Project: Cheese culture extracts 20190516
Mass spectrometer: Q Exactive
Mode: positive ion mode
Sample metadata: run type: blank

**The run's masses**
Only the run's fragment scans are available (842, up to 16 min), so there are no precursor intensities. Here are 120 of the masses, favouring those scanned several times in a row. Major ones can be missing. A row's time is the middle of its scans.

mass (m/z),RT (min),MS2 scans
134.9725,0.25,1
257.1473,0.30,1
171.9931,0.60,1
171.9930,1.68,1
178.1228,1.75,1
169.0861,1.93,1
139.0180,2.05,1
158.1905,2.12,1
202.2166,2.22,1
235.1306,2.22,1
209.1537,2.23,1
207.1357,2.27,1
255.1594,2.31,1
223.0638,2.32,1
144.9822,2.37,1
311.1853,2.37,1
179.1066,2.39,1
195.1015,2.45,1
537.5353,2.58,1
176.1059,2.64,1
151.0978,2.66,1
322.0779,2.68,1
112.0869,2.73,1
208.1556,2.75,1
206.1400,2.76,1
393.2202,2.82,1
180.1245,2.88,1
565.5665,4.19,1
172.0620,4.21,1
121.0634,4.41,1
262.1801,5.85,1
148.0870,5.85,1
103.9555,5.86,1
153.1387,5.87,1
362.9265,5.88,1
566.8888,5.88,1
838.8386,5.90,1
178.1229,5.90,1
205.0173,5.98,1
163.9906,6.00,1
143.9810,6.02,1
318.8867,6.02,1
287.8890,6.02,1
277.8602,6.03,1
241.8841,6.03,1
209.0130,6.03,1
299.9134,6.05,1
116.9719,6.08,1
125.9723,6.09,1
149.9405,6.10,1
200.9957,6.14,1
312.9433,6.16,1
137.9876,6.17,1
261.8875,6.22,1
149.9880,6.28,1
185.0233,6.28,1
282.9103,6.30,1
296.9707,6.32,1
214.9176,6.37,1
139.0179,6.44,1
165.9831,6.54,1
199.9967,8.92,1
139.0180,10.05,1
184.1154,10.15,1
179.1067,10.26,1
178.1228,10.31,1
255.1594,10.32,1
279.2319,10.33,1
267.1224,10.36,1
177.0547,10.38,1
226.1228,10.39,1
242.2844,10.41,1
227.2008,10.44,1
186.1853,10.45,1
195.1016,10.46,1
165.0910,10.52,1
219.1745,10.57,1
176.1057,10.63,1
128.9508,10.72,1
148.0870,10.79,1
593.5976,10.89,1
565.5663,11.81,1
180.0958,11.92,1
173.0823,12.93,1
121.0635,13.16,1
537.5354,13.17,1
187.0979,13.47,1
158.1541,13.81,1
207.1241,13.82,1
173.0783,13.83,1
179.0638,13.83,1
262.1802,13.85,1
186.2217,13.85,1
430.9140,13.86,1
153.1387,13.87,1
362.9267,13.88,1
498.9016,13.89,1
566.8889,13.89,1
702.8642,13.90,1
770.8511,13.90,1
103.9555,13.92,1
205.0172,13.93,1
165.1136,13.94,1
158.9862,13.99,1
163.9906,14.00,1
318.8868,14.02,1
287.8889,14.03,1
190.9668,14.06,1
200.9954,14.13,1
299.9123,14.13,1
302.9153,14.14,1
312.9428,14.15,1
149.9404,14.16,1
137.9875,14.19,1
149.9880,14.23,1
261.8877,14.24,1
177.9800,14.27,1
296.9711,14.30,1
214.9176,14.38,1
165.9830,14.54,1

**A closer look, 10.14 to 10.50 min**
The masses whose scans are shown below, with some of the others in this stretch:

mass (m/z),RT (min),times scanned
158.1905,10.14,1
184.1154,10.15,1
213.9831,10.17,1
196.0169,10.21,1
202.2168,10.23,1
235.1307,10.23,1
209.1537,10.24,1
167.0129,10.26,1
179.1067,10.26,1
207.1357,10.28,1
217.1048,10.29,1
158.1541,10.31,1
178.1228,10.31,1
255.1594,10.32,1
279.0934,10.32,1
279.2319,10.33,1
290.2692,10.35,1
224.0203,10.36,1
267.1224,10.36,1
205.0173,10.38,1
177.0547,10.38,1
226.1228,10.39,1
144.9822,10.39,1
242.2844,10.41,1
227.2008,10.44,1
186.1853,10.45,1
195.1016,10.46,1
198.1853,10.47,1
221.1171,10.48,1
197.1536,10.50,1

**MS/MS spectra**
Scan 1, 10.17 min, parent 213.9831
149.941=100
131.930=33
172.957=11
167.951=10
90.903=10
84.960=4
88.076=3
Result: Reads as inorganic or metal-containing ion.

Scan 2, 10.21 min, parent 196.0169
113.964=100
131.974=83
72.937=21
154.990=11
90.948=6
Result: Reads as inorganic or metal-containing ion.

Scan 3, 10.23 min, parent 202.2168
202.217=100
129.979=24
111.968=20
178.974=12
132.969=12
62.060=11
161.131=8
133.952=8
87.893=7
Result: Ion C12H28NO+, likely [M+H]+ of C12H27NO; structure open.

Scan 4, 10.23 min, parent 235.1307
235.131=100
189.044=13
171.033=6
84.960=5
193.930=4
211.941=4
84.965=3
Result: Ion formula probably C12H20NaO3+. This ion alone may not settle the call.

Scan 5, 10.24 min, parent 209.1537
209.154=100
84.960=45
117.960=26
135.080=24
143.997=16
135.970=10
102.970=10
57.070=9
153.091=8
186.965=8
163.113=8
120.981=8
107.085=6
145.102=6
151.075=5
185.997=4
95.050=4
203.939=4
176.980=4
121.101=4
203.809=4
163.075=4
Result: Ion C13H21O2+, likely [M+H]+ of C13H20O2; structure open.

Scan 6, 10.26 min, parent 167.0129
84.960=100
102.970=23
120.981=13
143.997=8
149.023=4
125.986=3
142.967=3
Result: Reads as inorganic or metal-containing ion.

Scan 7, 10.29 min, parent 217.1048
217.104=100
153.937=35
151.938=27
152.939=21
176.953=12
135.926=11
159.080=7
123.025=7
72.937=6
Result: Reads as inorganic or metal-containing ion.

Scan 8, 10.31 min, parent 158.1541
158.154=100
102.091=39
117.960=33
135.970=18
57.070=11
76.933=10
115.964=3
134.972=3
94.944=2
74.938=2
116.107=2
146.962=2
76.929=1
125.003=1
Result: Ion C9H20NO+, likely [M+H]+ of C9H19NO; structure open.

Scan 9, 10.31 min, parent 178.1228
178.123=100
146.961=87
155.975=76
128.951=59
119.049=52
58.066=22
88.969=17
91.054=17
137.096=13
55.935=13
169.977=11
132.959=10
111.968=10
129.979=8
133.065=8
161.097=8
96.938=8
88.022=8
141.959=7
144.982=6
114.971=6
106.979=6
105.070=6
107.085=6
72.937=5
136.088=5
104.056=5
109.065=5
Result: Ion formula probably C11H16NO+. Some main peaks are unassigned, so the spectrum may be mixed.

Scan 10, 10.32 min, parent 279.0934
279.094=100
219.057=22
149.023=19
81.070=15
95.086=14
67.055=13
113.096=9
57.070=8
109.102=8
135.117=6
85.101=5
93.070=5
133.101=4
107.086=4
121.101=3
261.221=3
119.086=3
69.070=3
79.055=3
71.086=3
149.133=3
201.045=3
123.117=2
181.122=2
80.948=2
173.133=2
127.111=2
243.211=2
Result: Ion formula probably C18H16OP+.

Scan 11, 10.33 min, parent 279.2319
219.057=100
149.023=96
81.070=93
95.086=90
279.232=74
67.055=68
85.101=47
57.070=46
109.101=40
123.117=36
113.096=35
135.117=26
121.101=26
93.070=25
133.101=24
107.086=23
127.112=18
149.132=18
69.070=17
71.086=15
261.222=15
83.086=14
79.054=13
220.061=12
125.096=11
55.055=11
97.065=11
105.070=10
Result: The ion is C18H31O2+.
Peaks: 55.055 C4H7+; 57.070 C4H9+; 67.055 C5H7+; 69.070 C5H9+; 71.086 C5H11+; 79.054 C6H7+; 81.070 C6H9+; 83.086 C6H11+; 85.101 C6H13+; 93.070 C7H9+; 95.086 C7H11+; 97.065 C6H9O+; 105.070 C8H9+; 107.086 C8H11+; 109.101 C8H13+; 113.096 C7H13O+; 121.101 C9H13+; 123.117 C9H15+; 125.096 C8H13O+; 127.112 C8H15O+; 133.101 C10H13+; 135.117 C10H15+; 149.132 C11H17+; 261.222 C18H29O+ (loss of H2O); 279.232 C18H31O2+ (precursor)

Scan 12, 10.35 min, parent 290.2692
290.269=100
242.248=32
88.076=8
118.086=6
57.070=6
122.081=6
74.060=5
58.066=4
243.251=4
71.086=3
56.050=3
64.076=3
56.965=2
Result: [M+H]+ of C16H35NO3; a weak lead is N,N-bis(2-hydroxyethyl)dodecan-1-amine oxide, CCCCCCCCCCCC[N+]([O-])(CCO)CCO or something close to it. Likely class: Organonitrogen compounds.
Peaks: 56.050 C3H6N+; 57.070 C4H9+; 58.066 C3H8N+; 71.086 C5H11+; 74.060 C3H8NO+; 88.076 C4H10NO+; 118.086 C5H12NO2+; 122.081 C4H12NO3+; 242.248 C15H32NO+ (loss of CH4O2); 290.269 C16H36NO3+ (precursor)
Candidates for C16H35NO3 [M+H]+, with the chance of each: N,N-bis(2-hydroxyethyl)dodecan-1-amine oxide, CCCCCCCCCCCC[N+]([O-])(CCO)CCO 0.36; not listed 0.64

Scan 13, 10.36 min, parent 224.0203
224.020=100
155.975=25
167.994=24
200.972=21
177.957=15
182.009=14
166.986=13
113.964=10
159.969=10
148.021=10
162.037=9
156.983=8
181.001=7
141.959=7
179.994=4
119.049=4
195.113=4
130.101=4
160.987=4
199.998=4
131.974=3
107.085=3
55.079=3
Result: Ion formula probably C10H10NOS2+. A better scan would help confirm this.

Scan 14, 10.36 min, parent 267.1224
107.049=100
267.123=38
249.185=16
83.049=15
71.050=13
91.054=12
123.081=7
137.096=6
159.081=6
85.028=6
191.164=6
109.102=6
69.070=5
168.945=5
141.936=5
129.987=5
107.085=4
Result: The ion is C14H19O5+. A better scan would help confirm this.
Peaks: 69.070 C5H9+; 71.050 C4H7O+; 83.049 C5H7O+; 85.028 C4H5O2+; 91.054 C7H7+; 107.049 C7H7O+; 107.085 C8H11+; 109.102 C8H13+; 123.081 C8H11O+; 137.096 C9H13O+; 159.081 C11H11O+; 267.123 C14H19O5+ (precursor)

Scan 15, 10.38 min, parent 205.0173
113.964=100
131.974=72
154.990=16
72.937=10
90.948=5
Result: Reads as inorganic or metal-containing ion.

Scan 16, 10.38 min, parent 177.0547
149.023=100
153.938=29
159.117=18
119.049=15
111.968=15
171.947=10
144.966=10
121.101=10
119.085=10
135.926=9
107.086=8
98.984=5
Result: Ion formula probably C10H9O3+.
Peaks: 119.049 C8H7O+ (loss of C2H2O2); 149.023 C8H5O3+ (loss of C2H4)

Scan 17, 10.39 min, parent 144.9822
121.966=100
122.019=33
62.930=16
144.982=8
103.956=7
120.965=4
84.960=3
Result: Reads as inorganic or metal-containing ion.

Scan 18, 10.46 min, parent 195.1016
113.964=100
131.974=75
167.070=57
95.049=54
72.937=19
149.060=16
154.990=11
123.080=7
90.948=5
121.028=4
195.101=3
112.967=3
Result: Ion formula probably C11H15O3+. Some main peaks are unassigned, so the spectrum may be mixed.

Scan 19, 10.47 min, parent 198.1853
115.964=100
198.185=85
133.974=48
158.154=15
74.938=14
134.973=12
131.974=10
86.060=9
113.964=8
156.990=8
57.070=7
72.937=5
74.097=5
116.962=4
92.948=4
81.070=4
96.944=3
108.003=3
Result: Ion formula probably C12H24NO+. A better scan would help confirm this. Some main peaks are unassigned, so the spectrum may be mixed.

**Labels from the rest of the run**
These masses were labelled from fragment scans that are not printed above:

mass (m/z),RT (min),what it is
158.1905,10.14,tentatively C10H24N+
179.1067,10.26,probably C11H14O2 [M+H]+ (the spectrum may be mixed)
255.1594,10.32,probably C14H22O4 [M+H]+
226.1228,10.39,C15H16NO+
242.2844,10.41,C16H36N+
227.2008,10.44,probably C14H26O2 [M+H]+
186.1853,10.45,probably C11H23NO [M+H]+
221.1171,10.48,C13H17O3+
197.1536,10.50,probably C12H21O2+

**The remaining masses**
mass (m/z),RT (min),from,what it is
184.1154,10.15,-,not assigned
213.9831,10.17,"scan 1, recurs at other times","probably an inorganic or metal-containing ion (perhaps background, or a peak's tail)"
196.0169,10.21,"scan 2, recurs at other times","probably an inorganic or metal-containing ion (perhaps background, or a peak's tail)"
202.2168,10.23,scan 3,probably C12H27NO [M+H]+
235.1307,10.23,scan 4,tentatively C12H20NaO3+
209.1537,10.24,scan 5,probably C13H20O2 [M+H]+
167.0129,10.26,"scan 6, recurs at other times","probably an inorganic or metal-containing ion (perhaps background, or a peak's tail)"
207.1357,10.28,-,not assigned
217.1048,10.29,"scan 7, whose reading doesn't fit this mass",not assigned
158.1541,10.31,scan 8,probably C9H19NO [M+H]+
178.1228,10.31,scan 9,tentatively C11H16NO+ (the spectrum may be mixed)
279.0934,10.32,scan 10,tentatively C18H16OP+
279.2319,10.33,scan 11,C18H31O2+
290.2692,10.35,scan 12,"tentatively N,N-bis(2-hydroxyethyl)dodecan-1-amine oxide or an isomer, C16H35NO3 [M+H]+, usually a lab contaminant"
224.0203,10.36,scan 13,tentatively C10H10NOS2+
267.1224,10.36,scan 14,probably C14H19O5+
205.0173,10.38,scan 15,probably an inorganic or metal-containing ion
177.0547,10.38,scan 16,tentatively C10H9O3+
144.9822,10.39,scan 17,probably an inorganic or metal-containing ion
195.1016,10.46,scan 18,tentatively C11H15O3+ (the spectrum may be mixed)
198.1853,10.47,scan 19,tentatively C12H24NO+ (the spectrum may be mixed)